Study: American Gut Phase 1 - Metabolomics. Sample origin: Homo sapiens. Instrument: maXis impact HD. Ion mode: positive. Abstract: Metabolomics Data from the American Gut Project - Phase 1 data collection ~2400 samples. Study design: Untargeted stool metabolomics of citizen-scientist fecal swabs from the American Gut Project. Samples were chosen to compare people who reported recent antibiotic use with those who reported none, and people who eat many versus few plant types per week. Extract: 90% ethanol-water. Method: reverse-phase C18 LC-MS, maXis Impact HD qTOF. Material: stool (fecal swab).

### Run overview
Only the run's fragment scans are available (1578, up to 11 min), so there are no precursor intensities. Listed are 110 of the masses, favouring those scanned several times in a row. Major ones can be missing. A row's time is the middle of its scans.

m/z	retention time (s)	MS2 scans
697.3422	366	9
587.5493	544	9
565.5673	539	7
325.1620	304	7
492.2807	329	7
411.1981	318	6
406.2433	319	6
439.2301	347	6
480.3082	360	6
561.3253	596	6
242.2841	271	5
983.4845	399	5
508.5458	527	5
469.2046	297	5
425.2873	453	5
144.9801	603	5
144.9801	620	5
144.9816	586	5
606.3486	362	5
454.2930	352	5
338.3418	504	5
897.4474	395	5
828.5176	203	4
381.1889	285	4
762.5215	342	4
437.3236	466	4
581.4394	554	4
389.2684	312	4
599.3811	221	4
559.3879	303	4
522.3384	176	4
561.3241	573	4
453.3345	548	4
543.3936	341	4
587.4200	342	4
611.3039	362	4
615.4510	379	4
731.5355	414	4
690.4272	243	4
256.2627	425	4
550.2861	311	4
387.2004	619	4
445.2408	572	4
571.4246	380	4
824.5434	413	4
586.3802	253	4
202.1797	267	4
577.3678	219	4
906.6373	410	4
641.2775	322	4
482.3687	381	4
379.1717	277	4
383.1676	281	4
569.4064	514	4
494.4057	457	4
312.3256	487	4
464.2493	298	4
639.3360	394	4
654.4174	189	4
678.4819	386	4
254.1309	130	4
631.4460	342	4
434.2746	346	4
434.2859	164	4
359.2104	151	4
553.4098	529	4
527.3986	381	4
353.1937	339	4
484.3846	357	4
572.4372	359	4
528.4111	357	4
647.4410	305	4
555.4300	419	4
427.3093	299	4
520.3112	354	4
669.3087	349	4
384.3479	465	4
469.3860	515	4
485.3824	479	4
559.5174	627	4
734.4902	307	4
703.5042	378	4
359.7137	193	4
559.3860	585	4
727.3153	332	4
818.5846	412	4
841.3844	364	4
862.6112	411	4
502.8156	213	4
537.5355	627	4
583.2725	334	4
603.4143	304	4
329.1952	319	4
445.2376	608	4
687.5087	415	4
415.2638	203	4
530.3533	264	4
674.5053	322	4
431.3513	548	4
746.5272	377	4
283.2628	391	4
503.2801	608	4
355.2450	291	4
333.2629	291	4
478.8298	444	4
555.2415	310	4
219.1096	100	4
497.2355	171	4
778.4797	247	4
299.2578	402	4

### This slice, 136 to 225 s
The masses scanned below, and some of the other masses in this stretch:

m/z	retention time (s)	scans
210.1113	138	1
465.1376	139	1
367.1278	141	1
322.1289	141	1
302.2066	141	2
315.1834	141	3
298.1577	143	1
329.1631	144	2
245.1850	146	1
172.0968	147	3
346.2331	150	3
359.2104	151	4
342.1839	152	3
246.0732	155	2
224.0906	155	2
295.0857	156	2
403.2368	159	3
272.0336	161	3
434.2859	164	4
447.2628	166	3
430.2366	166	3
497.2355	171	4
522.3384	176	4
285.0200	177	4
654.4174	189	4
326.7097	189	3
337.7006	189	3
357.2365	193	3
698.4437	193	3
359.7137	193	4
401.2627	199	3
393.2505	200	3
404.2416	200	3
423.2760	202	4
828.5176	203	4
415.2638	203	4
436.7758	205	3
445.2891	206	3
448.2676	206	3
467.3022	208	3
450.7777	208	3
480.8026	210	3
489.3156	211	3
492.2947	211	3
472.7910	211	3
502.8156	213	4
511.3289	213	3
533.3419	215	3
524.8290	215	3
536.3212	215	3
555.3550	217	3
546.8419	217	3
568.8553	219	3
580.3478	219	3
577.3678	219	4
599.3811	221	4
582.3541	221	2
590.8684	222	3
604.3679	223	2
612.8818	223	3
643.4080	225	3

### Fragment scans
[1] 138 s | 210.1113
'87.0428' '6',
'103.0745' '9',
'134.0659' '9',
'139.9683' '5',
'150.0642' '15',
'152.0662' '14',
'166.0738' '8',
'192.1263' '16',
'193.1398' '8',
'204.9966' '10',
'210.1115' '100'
Composition C11H16NO3+; not identified further. A better scan would help confirm this.

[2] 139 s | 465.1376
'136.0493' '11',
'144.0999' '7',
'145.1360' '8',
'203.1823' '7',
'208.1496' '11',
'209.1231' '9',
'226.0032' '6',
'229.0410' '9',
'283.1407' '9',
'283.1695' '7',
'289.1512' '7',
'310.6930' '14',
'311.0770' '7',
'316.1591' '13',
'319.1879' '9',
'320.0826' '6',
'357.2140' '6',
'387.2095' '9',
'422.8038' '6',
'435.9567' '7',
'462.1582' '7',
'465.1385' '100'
Best ion formula, uncertain: C20H26NaO11+. A better scan would help confirm this.

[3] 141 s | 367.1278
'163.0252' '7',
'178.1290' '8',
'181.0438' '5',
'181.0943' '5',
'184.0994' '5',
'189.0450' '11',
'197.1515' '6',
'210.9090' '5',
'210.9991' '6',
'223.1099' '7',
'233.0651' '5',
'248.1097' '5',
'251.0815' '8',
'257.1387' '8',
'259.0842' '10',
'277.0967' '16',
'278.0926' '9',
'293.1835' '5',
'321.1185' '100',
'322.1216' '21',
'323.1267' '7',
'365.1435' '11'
Best ion formula, uncertain: C20H19N2O5+. A better scan would help confirm this.

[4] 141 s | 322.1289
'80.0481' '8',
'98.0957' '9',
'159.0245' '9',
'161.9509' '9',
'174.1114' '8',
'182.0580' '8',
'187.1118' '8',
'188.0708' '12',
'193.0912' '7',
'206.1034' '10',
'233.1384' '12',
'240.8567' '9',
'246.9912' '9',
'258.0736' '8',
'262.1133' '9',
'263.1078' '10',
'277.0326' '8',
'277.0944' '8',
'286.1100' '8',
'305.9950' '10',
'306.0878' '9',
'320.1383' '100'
Composition C17H16N5O2+; not identified further. A better scan would help confirm this.

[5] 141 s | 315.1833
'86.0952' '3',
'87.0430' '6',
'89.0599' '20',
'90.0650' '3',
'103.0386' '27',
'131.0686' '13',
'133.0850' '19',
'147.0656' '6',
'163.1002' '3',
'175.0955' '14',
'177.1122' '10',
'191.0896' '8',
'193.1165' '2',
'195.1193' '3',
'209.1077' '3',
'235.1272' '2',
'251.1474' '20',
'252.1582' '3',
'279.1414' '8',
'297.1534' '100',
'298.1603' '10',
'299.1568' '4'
Reads as magnesium adduct ion (MgC15H31O3S+).

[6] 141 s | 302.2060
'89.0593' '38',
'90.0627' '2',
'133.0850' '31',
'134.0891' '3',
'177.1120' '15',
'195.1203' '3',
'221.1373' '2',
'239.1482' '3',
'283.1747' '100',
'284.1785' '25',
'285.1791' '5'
Reads as magnesium adduct ion (MgC16H31O2Na+).

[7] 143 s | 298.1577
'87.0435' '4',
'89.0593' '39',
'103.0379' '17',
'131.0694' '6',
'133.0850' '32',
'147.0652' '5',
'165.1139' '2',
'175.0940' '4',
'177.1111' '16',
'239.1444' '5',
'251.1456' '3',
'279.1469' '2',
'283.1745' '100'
Fragments with one fitting formula: 89.0593 C4H9O2+. Possible markers: 89.0593 (polyethylene glycol unit). No formula scored well. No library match.

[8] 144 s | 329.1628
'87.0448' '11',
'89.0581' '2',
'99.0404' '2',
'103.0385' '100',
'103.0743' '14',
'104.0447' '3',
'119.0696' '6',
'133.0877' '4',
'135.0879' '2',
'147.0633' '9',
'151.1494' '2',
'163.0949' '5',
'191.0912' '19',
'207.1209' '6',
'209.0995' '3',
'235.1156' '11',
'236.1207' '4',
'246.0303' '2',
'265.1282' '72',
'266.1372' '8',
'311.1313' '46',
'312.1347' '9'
Fragments with one fitting formula: 119.0696 C5H11O3+, 103.0385 C4H7O3+, 87.0448 C4H7O2+. No formula scored well. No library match.

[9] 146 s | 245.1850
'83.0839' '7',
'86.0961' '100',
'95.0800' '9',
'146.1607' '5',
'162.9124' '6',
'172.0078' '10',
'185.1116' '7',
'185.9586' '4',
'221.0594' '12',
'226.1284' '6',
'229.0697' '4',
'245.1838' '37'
[M+H]+ of C12H24N2O3; a weak lead is Leucylleucine, CC(C)CC(N)C(=O)NC(CC(C)C)C(=O)O or something close to it. Likely class: Carboxylic acids and derivatives. A better scan would help confirm this.
Structure candidates for C12H24N2O3 [M+H]+, most likely first:
Leucylleucine, CC(C)CC(N)C(=O)NC(CC(C)C)C(=O)O 0.26
H-Leu-Ile-OH, CCC(C)C(NC(=O)C(N)CC(C)C)C(=O)O 0.12
2-[[(2S)-2-amino-4-methylpentanoyl]amino]hexanoic acid, CCCCC(NC(=O)C(N)CC(C)C)C(=O)O 0.07
H-Ile-Leu-OH, CCC(C)C(N)C(=O)NC(CC(C)C)C(=O)O 0.06
other 0.49
Assigned peaks:
245.1838: precursor
86.0961: C5H12N+

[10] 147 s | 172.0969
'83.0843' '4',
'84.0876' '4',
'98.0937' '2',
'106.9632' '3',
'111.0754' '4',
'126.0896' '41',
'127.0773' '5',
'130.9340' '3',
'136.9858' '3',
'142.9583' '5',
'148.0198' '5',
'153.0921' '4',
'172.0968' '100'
Composition C8H14NO3+; not identified further. A better scan would help confirm this.

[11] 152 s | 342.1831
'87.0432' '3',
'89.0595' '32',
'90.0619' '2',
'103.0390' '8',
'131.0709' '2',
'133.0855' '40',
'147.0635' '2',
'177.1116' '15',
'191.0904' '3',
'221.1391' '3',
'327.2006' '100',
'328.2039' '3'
Reads as magnesium adduct ion (MgC18H28N3S+).

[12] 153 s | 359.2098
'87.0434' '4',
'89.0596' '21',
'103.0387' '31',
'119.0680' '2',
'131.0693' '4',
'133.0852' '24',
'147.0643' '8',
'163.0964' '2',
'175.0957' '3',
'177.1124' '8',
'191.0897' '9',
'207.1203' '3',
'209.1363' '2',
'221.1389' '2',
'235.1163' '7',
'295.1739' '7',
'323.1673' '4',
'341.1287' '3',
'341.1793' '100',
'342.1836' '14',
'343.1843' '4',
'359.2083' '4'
Reads as magnesium adduct ion (MgC17H35O4S+).

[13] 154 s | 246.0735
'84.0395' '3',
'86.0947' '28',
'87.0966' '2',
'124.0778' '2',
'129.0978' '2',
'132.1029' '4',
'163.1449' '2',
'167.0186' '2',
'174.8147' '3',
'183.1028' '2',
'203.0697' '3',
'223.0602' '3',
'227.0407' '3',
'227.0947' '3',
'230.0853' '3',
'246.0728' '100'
Best ion formula, uncertain: C11H13NNaO4+. Another ion of the same compound would help confirm this.

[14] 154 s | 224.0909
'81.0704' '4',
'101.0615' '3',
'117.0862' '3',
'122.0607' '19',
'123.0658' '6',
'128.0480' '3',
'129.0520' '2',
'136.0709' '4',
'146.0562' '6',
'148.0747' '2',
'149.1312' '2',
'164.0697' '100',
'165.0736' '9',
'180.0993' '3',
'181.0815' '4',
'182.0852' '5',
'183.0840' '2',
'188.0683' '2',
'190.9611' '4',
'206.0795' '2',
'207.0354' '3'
Ion C11H14NO4+, likely [M+H]+ of C11H13NO4; structure open. Likely class: Phenylpropanoic acids. A better scan would help confirm this.
Structure candidates for C11H13NO4 [M+H]+, most likely first:
3-(3-acetamido-4-hydroxyphenyl)propanoic acid, CC(=O)Nc1cc(CCC(=O)O)ccc1O 0.24
other 0.76
Assigned peaks:
164.0697: C9H10NO2+
122.0607: C7H8NO+
81.0704: C6H9+

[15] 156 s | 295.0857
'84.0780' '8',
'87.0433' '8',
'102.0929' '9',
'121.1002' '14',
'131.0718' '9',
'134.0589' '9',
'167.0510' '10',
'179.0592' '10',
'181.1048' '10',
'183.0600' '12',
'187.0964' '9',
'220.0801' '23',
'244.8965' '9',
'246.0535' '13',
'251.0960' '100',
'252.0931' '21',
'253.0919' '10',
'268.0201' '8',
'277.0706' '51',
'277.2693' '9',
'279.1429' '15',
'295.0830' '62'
Mass differences fit CO2 to 251.0960. Fragments with one fitting formula: 87.0433 C4H7O2+. No formula scored well. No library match.

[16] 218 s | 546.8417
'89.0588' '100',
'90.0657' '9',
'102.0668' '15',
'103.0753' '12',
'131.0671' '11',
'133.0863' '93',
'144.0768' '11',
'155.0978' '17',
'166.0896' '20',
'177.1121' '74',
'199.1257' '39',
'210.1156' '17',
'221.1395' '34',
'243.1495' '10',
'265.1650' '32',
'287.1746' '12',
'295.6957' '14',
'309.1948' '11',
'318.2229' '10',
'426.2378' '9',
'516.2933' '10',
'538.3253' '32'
Fragments with one fitting formula: 133.0863 C6H13O3+, 89.0588 C4H9O2+. Possible markers: 133.0863 (polyethylene glycol unit), 89.0588 (polyethylene glycol unit). No formula scored well. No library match.

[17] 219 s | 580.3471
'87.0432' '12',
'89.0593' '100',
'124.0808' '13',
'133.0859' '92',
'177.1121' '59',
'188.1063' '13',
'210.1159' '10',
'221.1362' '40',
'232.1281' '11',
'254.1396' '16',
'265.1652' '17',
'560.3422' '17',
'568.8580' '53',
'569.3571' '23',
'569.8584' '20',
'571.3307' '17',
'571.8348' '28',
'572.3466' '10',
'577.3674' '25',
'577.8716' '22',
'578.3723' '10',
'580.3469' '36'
Mass differences fit HF to 560.3422. Fragments with one fitting formula: 133.0859 C6H13O3+, 89.0593 C4H9O2+, 87.0432 C4H7O2+. Possible markers: 133.0859 (polyethylene glycol unit), 89.0593 (polyethylene glycol unit). No formula scored well. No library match.

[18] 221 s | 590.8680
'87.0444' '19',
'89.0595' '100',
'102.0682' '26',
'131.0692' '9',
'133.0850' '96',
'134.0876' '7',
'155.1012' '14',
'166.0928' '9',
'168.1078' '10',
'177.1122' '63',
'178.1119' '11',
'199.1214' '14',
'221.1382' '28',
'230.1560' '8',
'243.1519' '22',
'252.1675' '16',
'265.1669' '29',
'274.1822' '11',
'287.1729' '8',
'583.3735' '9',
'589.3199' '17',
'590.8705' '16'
Fragments with one fitting formula: 89.0595 C4H9O2+, 87.0444 C4H7O2+. Possible markers: 89.0595 (polyethylene glycol unit). No formula scored well. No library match.

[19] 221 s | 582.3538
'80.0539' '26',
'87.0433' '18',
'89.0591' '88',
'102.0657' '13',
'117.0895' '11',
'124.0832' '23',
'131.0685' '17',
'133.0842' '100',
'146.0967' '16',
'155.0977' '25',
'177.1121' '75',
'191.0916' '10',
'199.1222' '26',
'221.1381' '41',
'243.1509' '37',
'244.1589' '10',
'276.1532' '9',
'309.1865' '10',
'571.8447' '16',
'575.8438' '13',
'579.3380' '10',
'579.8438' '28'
Fragments with one fitting formula: 146.0967 C10H12N+, 102.0657 C3H8N3O+, 89.0591 C4H9O2+, 87.0433 C4H7O2+. Possible markers: 89.0591 (polyethylene glycol unit). No formula scored well. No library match.

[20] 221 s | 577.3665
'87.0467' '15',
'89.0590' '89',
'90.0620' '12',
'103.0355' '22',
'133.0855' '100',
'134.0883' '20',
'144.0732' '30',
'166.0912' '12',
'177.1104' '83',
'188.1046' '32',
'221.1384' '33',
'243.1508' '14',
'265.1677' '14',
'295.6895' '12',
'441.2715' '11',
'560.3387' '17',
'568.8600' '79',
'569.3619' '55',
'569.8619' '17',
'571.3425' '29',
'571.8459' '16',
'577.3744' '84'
Mass differences fit NH3 to 560.3387. Fragments with one fitting formula: 89.0590 C4H9O2+. Possible markers: 89.0590 (polyethylene glycol unit). No formula scored well. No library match.

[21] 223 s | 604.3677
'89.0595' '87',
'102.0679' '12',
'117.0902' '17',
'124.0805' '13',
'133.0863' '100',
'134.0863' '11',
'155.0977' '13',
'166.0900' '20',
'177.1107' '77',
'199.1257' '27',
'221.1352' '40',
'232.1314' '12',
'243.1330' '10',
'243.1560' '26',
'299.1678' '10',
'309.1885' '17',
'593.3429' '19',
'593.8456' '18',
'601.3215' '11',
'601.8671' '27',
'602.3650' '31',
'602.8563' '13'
Best ion formula, uncertain: C30H54NO11+. A better scan would help confirm this.

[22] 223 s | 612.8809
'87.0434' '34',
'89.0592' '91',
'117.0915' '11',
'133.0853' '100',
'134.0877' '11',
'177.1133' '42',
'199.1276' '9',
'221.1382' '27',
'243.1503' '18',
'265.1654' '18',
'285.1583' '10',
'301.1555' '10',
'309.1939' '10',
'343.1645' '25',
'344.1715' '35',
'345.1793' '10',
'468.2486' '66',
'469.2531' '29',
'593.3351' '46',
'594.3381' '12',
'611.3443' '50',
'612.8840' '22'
Fragments with one fitting formula: 117.0915 C6H13O2+, 89.0592 C4H9O2+, 87.0434 C4H7O2+. Possible markers: 89.0592 (polyethylene glycol unit). No formula scored well. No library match.

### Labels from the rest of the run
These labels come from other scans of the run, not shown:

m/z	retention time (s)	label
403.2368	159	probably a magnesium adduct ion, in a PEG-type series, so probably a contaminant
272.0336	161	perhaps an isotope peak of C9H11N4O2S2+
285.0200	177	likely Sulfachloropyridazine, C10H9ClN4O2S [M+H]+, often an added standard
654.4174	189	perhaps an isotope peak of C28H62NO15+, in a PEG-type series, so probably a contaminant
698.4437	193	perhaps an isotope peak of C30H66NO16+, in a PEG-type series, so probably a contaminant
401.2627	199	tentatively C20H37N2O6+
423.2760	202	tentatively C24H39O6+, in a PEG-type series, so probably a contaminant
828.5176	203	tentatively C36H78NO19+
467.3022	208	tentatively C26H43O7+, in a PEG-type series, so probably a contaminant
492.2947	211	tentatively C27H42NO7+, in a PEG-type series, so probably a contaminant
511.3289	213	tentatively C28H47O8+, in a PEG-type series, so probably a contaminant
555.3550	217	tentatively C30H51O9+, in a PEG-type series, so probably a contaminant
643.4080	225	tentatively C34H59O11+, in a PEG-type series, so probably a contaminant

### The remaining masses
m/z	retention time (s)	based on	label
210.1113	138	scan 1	probably C11H16NO3+
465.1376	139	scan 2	tentatively C20H26NaO11+
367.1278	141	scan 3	tentatively C20H19N2O5+
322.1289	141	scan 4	probably C17H16N5O2+
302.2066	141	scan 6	probably a magnesium adduct ion
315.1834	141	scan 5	probably a magnesium adduct ion, in a PEG-type series, so probably a contaminant
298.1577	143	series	probably a PEG-type polymer or detergent, in a series 44.026 Da apart in neutral mass
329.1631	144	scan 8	not assigned
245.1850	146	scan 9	tentatively Leucylleucine or an isomer, C12H24N2O3 [M+H]+
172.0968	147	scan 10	probably C8H14NO3+
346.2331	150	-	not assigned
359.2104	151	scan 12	probably a magnesium adduct ion, in a PEG-type series, so probably a contaminant
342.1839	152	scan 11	probably a magnesium adduct ion, in a PEG-type series, so probably a contaminant
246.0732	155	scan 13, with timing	probably [M+Na]+ of the molecule that gives 224.0906 (C11H13NO4)
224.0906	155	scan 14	probably C11H13NO4 [M+H]+
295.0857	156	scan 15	not assigned
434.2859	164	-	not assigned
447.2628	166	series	probably a PEG-type polymer or detergent, in a series 44.026 Da apart in neutral mass
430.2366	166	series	probably a PEG-type polymer or detergent, in a series 44.026 Da apart in neutral mass
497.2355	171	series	probably a PEG-type polymer or detergent, in a series 44.026 Da apart in neutral mass
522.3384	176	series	probably a PEG-type polymer or detergent, in a series 44.026 Da apart in neutral mass
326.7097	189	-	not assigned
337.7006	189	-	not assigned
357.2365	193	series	probably a PEG-type polymer or detergent, in a series 44.026 Da apart in neutral mass
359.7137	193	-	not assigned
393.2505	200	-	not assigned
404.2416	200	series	probably a PEG-type polymer or detergent, in a series 44.026 Da apart in neutral mass
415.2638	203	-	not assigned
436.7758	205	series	probably a PEG-type polymer or detergent, in a series 44.026 Da apart in neutral mass
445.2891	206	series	probably a PEG-type polymer or detergent, in a series 44.026 Da apart in neutral mass
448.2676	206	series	probably a PEG-type polymer or detergent, in a series 44.026 Da apart in neutral mass
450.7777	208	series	probably a PEG-type polymer or detergent, in a series 44.026 Da apart in neutral mass
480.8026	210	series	probably a PEG-type polymer or detergent, in a series 44.026 Da apart in neutral mass
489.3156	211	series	probably a PEG-type polymer or detergent, in a series 44.026 Da apart in neutral mass
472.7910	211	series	probably a PEG-type polymer or detergent, in a series 44.026 Da apart in neutral mass
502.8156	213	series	probably a PEG-type polymer or detergent, in a series 44.026 Da apart in neutral mass
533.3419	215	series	probably a PEG-type polymer or detergent, in a series 44.026 Da apart in neutral mass
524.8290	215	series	probably a PEG-type polymer or detergent, in a series 44.026 Da apart in neutral mass
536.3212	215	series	probably a PEG-type polymer or detergent, in a series 44.026 Da apart in neutral mass
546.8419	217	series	probably a PEG-type polymer or detergent, in a series 44.026 Da apart in neutral mass
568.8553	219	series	probably a PEG-type polymer or detergent, in a series 44.026 Da apart in neutral mass
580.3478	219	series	probably a PEG-type polymer or detergent, in a series 44.026 Da apart in neutral mass
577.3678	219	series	probably a PEG-type polymer or detergent, in a series 44.026 Da apart in neutral mass
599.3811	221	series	probably a PEG-type polymer or detergent, in a series 44.026 Da apart in neutral mass
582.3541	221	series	probably a PEG-type polymer or detergent, in a series 44.026 Da apart in neutral mass
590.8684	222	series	probably a PEG-type polymer or detergent, in a series 44.026 Da apart in neutral mass
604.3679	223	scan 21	tentatively C30H54NO11+, in a PEG-type series, so probably a contaminant
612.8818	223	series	probably a PEG-type polymer or detergent, in a series 44.026 Da apart in neutral mass

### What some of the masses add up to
- At 155 s, 2 masses probably come from one molecule, C11H13NO4: 224.0906 [M+H]+ and 246.0732 [M+Na]+.